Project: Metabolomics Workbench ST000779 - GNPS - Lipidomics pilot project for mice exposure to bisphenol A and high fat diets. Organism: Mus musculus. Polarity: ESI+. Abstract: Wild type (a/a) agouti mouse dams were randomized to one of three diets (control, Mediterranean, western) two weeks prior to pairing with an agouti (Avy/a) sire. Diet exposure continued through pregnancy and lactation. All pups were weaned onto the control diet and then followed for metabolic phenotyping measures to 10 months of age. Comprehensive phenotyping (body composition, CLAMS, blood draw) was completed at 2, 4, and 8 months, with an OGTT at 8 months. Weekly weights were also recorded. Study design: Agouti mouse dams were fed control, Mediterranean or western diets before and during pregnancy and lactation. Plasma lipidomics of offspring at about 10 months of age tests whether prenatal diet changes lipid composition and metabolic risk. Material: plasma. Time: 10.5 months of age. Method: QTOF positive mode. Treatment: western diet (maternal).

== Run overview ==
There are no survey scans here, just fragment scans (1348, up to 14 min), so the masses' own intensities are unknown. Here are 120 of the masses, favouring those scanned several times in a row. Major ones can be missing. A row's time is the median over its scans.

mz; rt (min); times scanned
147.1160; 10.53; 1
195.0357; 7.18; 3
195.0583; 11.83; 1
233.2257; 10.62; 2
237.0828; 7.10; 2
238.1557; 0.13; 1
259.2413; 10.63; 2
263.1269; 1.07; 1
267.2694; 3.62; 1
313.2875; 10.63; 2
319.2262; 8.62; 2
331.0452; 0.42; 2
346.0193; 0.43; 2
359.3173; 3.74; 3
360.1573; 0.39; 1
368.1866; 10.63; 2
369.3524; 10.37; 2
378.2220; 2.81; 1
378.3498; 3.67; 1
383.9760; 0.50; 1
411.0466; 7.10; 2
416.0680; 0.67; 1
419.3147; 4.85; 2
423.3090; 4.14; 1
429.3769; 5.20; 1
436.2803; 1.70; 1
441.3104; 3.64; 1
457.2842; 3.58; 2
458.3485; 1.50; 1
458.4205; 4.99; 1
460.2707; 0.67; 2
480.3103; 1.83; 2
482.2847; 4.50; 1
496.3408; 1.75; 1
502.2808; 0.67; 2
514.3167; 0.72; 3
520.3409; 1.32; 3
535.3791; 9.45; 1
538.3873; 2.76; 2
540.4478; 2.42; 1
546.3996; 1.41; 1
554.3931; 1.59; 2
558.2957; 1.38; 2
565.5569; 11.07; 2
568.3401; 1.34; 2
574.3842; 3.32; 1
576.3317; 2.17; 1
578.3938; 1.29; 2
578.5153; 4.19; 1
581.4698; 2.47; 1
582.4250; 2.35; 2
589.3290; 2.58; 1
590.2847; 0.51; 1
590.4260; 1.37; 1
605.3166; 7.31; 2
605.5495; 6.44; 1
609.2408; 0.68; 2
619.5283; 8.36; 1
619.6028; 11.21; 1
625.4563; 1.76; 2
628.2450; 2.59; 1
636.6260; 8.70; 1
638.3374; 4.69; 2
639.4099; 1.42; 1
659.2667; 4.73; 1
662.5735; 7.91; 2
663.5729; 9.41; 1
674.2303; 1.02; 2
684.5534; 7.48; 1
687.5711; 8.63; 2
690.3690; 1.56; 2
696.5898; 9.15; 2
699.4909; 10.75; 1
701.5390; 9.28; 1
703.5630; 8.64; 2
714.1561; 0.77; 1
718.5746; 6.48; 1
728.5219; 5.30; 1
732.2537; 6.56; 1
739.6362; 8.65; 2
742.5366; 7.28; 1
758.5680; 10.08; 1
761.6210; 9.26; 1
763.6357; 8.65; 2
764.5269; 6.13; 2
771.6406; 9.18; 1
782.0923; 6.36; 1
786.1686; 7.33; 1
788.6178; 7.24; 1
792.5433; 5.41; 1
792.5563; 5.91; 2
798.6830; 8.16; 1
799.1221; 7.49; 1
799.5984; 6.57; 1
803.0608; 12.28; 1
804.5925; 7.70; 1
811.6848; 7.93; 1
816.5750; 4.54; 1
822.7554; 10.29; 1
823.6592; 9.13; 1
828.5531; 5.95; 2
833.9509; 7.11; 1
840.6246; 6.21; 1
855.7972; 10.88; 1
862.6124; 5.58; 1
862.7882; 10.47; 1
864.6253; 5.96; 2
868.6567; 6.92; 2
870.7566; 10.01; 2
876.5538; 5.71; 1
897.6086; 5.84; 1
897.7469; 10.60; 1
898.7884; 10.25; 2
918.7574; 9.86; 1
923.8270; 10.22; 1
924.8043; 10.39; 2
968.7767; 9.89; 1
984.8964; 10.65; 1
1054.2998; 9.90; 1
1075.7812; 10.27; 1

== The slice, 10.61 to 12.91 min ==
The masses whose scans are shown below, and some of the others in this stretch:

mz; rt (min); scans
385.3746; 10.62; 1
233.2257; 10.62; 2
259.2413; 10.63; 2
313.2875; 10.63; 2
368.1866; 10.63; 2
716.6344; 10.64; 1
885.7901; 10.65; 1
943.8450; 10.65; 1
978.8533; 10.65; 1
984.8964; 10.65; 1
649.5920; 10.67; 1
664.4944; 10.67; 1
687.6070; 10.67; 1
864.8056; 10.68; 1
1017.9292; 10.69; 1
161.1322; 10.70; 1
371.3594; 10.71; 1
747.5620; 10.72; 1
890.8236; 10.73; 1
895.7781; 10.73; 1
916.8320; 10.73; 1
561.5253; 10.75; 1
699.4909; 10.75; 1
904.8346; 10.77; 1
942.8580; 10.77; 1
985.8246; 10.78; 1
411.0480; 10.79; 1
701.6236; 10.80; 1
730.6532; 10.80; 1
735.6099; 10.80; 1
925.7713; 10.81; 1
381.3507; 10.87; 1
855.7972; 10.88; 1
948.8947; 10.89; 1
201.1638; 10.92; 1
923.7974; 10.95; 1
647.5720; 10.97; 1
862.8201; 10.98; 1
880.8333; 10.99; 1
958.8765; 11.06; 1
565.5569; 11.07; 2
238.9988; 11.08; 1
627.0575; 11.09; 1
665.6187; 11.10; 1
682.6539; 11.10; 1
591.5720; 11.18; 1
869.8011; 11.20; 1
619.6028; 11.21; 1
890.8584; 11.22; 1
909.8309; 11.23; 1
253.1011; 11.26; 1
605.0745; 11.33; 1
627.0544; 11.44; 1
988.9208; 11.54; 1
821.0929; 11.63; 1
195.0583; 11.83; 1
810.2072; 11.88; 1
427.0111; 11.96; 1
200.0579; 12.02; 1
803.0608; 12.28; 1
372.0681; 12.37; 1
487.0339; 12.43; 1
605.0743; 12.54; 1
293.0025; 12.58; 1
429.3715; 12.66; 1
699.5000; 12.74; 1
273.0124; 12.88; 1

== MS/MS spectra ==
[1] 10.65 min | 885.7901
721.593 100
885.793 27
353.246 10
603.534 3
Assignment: Best ion formula, uncertain: C57H105O6+. This scan alone may not settle the call. Much of the strong signal is not assigned to this ion.

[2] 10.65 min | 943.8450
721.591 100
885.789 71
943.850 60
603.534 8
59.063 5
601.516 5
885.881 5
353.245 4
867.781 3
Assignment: Best ion formula, uncertain: C59H111N2O6+. This ion alone may not settle the call.

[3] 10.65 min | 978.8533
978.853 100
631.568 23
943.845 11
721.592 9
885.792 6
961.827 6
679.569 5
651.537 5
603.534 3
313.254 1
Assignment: Best ion formula, uncertain: C63H112NO6+. Confidence 0.69. Class: Glycerolipids.
Assigned peaks:
  313.254 = C22H33O+
  603.534 = C39H71O4+
  631.568 = C41H75O4+
  651.537 = C43H71O4+
  679.569 = C45H75O4+
  885.792 = C57H105O6+ (C6H7N lost)
  943.845 = C63H109NO4+•
  961.827 = C63H109O6+ (NH3 lost)
  978.853 = C63H112NO6+ (precursor)

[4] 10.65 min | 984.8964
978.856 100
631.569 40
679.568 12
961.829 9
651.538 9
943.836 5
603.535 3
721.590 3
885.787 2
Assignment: The ion is C63H118NO6+.

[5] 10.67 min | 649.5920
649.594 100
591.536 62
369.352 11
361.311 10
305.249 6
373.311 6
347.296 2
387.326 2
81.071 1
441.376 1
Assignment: Best ion formula, uncertain: C45H77O2+.

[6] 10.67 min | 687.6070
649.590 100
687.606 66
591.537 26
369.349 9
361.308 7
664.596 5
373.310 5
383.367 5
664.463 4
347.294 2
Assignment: Formula candidates: C43H79N2O4+, score 0.21. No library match.

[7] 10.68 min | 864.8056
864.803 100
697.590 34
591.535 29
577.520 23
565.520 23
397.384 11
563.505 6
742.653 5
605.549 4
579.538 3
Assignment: triacylglycerol; TG 51:1; C54H102O6; [M+NH4]+.
Assigned peaks:
  397.384 = C29H49+
  563.505 = C36H67O4+
  565.520 = C36H69O4+
  577.520 = C37H69O4+
  579.538 = C37H71O4+
  591.535 = C38H71O4+
  605.549 = C39H73O4+
  864.803 = C54H106NO6+ (precursor)

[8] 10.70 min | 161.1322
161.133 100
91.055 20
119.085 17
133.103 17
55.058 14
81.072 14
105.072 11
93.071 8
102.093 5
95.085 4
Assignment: The ion is C12H17+. This scan alone may not settle the call. Confidence 0.92.
Assigned peaks:
  91.055 = C7H7+ (C5H10 lost)
  93.071 = C7H9+ (C5H8 lost)
  119.085 = C9H11+ (C3H6 lost)
  133.103 = C10H13+ (C2H4 lost)
  161.133 = C12H17+ (precursor)

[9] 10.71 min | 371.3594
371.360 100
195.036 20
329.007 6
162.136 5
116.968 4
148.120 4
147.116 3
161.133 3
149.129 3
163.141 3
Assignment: Low-mass fragments fit 161.133 C12H17+. No confident formula. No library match.

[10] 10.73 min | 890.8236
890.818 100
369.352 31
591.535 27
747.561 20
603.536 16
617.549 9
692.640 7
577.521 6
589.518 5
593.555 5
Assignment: Level 3: TG 53:2 | C56H104O6 | [M+NH4]+.
Assigned peaks:
  369.352 = C27H45+
  577.521 = C37H69O4+
  589.518 = C38H69O4+
  591.535 = C38H71O4+
  593.555 = C38H73O4+
  603.536 = C39H71O4+
  617.549 = C40H73O4+
  890.818 = C56H108NO6+ (precursor)

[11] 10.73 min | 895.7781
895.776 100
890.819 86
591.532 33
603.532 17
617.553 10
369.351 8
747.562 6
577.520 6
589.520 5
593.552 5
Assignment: Comes out with scan 10, and together they fit one molecule, C56H104O6, as [M+NH4]+ there and [M+Na]+ here. That would make the ion C56H104NaO6+.

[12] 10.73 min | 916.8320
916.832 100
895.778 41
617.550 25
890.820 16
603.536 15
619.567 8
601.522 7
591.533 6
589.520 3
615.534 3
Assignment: The ion is C58H110NO6+. Confidence 1.00. Class: Glycerolipids.
Assigned peaks:
  589.520 = C38H69O4+
  601.522 = C39H69O4+
  603.536 = C39H71O4+
  615.534 = C40H71O4+
  617.550 = C40H73O4+
  619.567 = C40H75O4+
  890.820 = C56H108NO6+ (C2H2 lost)
  916.832 = C58H110NO6+ (precursor)

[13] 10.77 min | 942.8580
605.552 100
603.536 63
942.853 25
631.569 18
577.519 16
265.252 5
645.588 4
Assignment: Best ion formula, uncertain: C60H112NO6+.
Assigned peaks:
  577.519 = C37H69O4+
  603.536 = C39H71O4+
  605.552 = C39H73O4+
  631.569 = C41H75O4+
  942.853 = C60H112NO6+ (precursor)

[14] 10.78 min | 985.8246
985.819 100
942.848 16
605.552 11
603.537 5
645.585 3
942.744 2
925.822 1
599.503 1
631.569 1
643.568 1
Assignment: The ion is C63H110NaO6+. Confidence 0.96. Class: Glycerolipids. This ion alone may not settle the call.

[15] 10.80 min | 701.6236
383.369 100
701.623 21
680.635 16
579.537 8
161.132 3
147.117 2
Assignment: C49H81O2+; most likely C49H80O2 as [M+H]+. No structure assigned. Confidence 0.92. Class: Steroids and steroid derivatives.
Assigned peaks:
  383.369 = C28H47+
  701.623 = C49H81O2+ (precursor)
Ranked candidates for C49H80O2 [M+H]+:
  CCCCCC=CC=CC=CC=CCCCCCCCC(=O)OC1CCC2(C)C(=CCC3C2CCC2(C)C(C(C)CCC(C)C(C)C)CCC32)C1, p=49%
  something else, p=51%

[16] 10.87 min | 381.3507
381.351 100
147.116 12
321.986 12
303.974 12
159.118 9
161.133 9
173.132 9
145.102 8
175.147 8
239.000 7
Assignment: Low-mass fragments fit 161.133 C12H17+, 159.118 C12H15+, 145.102 C11H13+. No confident formula. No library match.

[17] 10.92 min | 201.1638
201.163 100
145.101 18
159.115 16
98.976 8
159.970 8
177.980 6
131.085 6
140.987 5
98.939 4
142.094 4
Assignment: Best ion formula, uncertain: C15H21+.

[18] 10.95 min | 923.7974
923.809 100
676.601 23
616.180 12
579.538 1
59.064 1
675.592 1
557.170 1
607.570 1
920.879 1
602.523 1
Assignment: Best ion formula, uncertain: C58H106NaO6+.

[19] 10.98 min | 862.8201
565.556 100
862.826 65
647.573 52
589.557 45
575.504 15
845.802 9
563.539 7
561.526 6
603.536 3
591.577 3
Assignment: Best ion formula, uncertain: C55H108NO5+.
Assigned peaks:
  561.526 = C37H69O3+
  565.556 = C37H73O3+
  589.557 = C39H73O3+
  845.802 = C55H105O5+ (NH3 lost)
  862.826 = C55H108NO5+ (precursor)

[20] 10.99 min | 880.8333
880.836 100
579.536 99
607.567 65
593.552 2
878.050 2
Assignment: triacylglycerol; TG 52:0; C55H106O6; [M+NH4]+.
Assigned peaks:
  579.536 = C37H71O4+
  607.567 = C39H75O4+
  880.836 = C55H110NO6+ (precursor)

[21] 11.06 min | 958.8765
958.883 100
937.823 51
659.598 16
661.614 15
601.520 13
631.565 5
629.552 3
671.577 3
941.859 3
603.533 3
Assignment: Lipid: TG 58:3 (C61H112O6, [M+NH4]+).
Assigned peaks:
  601.520 = C39H69O4+
  629.552 = C41H73O4+
  631.565 = C41H75O4+
  659.598 = C43H79O4+
  661.614 = C43H81O4+
  941.859 = C61H113O6+ (NH3 lost)
  958.883 = C61H116NO6+ (precursor)

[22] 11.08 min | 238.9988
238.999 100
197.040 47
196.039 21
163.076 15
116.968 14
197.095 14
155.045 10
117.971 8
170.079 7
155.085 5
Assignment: No confident formula. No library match.

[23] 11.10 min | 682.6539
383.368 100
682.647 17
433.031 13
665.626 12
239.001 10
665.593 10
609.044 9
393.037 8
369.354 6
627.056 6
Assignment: C46H84NO2+; most likely C46H80O2 as [M+NH4]+. No structure assigned. Confidence 0.84. Class: Steroids and steroid derivatives.
Assigned peaks:
  369.354 = C27H45+
  383.368 = C28H47+
  665.626 = C46H81O2+ (NH3 lost)
  682.647 = C46H84NO2+ (precursor)

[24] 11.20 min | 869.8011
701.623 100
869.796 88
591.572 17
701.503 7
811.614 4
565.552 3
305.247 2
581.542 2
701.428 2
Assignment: Best ion formula, uncertain: C55H106NaO5+. This ion alone may not settle the call.

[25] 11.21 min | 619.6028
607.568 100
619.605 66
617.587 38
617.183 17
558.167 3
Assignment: Reads as inorganic or metal-containing ion. Confidence 0.80.

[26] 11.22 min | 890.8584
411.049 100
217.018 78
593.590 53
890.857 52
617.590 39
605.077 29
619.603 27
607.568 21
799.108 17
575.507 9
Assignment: The ion is C57H112NO5+. This scan alone may not settle the call.

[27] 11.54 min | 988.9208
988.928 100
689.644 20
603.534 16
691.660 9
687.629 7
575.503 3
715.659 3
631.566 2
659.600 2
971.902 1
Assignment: Best ion formula, uncertain: C63H122NO6+.
Assigned peaks:
  575.503 = C37H67O4+
  603.534 = C39H71O4+
  631.566 = C41H75O4+
  659.600 = C43H79O4+
  687.629 = C45H83O4+
  689.644 = C45H85O4+
  691.660 = C45H87O4+
  715.659 = C47H87O4+
  971.902 = C63H119O6+ (NH3 lost)
  988.928 = C63H122NO6+ (precursor)

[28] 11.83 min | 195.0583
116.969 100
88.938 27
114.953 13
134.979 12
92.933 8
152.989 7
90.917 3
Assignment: Reads as inorganic or metal-containing ion. Confidence 0.80.

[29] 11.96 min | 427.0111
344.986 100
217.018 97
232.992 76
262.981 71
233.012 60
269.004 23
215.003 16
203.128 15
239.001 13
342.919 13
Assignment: Formula candidates: C12H15N2O11S2+, score 0.10. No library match.

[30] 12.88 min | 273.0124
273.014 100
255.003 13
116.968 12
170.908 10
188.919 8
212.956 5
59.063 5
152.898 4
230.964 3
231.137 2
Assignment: Reads as inorganic or metal-containing ion. Confidence 0.80.

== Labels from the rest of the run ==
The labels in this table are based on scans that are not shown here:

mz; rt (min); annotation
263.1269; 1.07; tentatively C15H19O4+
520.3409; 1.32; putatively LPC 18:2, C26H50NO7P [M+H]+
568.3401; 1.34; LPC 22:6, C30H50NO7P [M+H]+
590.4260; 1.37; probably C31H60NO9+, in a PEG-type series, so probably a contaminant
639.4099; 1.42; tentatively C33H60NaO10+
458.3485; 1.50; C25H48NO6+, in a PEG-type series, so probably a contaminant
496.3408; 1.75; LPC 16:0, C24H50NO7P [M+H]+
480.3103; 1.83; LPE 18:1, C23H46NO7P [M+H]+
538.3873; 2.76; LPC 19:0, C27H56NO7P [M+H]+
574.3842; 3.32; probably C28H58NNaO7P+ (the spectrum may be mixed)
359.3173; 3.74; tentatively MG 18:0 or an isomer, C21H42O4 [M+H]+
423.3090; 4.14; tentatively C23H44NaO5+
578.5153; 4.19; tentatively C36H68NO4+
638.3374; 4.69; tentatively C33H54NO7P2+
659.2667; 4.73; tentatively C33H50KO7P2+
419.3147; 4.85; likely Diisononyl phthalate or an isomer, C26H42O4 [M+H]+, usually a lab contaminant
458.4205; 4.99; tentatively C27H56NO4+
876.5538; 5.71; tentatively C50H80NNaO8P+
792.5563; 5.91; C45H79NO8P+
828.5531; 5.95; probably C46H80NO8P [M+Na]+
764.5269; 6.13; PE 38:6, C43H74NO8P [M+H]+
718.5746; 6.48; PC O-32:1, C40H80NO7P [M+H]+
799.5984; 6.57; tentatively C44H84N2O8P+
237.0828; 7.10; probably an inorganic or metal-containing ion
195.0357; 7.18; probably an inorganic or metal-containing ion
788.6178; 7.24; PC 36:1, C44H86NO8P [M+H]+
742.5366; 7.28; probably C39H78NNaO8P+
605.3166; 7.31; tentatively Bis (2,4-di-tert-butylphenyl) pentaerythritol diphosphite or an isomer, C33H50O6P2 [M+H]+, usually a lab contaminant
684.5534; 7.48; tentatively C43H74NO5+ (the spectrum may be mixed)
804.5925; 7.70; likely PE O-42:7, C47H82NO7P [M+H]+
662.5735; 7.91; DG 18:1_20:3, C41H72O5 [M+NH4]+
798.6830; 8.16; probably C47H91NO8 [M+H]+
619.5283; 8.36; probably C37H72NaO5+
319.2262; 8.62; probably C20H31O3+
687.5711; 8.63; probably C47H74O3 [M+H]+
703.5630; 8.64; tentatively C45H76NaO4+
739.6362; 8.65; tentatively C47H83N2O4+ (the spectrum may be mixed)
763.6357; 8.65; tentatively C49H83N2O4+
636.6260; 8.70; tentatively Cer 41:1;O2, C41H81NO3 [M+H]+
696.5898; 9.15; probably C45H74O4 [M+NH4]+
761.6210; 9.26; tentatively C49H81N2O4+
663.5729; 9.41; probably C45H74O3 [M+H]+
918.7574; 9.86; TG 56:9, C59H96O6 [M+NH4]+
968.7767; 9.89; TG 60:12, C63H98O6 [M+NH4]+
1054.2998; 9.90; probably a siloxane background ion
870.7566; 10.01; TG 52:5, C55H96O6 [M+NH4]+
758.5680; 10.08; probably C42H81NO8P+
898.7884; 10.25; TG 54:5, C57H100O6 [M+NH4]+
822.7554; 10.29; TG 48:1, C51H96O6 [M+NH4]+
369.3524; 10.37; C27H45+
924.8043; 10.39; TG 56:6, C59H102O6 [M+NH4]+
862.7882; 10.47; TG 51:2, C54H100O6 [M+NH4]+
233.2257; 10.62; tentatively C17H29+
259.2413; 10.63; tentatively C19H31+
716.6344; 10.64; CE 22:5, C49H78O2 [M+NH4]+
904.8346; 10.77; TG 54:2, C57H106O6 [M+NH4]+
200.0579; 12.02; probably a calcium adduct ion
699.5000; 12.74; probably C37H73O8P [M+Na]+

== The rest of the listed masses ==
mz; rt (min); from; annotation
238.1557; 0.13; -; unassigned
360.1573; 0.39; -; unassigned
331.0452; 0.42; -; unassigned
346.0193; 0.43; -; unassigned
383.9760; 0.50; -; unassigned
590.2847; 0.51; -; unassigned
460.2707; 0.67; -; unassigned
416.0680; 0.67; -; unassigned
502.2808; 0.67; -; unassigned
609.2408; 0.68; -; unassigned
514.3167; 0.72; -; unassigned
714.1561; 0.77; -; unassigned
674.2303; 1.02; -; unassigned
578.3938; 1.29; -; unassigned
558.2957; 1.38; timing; probably [M+K]+ of the molecule that gives 520.3409 (putatively LPC 18:2)
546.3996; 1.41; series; probably a PEG-type polymer or detergent, one of a series with steps of C2H4O
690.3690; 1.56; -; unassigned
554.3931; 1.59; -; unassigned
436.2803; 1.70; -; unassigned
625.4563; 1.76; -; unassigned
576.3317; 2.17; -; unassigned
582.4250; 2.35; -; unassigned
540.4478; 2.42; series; probably a PEG-type polymer or detergent, one of a series with steps of C2H4O
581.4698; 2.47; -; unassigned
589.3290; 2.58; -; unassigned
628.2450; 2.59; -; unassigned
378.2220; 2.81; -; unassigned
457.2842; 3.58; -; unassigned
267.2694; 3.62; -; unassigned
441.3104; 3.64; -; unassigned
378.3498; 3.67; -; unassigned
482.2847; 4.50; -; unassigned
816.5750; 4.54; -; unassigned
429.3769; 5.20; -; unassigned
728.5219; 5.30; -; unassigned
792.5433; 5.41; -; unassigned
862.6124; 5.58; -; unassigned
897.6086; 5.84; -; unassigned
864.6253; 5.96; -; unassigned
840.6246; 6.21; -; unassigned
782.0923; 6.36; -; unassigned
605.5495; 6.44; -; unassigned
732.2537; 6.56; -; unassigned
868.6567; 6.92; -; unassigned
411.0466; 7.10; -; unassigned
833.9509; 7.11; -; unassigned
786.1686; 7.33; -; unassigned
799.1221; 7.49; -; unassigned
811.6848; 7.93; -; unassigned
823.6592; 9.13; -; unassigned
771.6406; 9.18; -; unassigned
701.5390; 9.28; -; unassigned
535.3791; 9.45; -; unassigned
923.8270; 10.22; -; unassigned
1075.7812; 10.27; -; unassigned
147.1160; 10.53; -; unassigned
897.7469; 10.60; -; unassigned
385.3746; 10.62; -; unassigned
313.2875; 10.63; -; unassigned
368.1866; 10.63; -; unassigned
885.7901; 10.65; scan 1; tentatively C57H105O6+ (the spectrum may be mixed)
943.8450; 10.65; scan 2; tentatively C59H111N2O6+
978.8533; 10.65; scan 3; tentatively C63H112NO6+
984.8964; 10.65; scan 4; probably C63H118NO6+
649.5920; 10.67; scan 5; tentatively C45H77O2+
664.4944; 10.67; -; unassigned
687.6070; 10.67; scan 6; unassigned
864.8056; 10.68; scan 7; TG 51:1, C54H102O6 [M+NH4]+
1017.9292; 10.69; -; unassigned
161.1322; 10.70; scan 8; probably C12H17+
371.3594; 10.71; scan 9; unassigned
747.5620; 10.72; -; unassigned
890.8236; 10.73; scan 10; TG 53:2, C56H104O6 [M+NH4]+
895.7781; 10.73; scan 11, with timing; probably [M+Na]+ of the molecule that gives 890.8236 (TG 53:2)
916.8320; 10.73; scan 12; C58H110NO6+
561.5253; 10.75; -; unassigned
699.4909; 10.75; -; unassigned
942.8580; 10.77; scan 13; tentatively C60H112NO6+
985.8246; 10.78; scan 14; probably C63H110NaO6+
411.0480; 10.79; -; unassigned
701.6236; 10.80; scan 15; probably C49H80O2 [M+H]+
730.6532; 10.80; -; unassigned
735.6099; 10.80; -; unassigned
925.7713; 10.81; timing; probably [M+K]+ of the molecule that gives 904.8346 (TG 54:2)
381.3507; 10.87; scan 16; unassigned
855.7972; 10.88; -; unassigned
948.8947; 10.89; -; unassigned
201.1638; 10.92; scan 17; tentatively C15H21+
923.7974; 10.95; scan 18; perhaps an isotope peak of C58H106NaO6+
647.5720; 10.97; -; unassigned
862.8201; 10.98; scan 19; tentatively C55H108NO5+
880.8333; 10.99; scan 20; TG 52:0, C55H106O6 [M+NH4]+
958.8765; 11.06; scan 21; TG 58:3, C61H112O6 [M+NH4]+
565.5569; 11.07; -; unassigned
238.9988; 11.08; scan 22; unassigned
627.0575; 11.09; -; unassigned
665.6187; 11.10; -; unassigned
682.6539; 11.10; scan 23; probably C46H80O2 [M+NH4]+
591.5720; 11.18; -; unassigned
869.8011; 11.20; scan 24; tentatively C55H106NaO5+
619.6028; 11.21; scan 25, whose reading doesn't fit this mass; unassigned
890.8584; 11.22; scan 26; probably C57H112NO5+
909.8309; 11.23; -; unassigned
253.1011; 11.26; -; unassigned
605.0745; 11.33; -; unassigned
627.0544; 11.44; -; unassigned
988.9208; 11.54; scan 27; tentatively C63H122NO6+
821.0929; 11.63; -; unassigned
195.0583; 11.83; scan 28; probably an inorganic or metal-containing ion
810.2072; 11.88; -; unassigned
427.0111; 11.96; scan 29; unassigned
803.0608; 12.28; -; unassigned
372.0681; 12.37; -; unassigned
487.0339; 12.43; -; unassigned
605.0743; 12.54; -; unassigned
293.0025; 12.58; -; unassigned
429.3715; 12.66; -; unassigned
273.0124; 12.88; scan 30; probably an inorganic or metal-containing ion

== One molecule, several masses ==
- At 1.32 min, 2 masses probably come from one molecule, putatively LPC 18:2 (C26H50NO7P): 520.3409 [M+H]+ and 558.2957 [M+K]+.
- At 10.73 min, 2 masses probably come from one molecule, TG 53:2 (C56H104O6): 890.8236 [M+NH4]+ and 895.7781 [M+Na]+.
- At 10.77 min, 2 masses probably come from one molecule, TG 54:2 (C57H106O6): 904.8346 [M+NH4]+ and 925.7713 [M+K]+.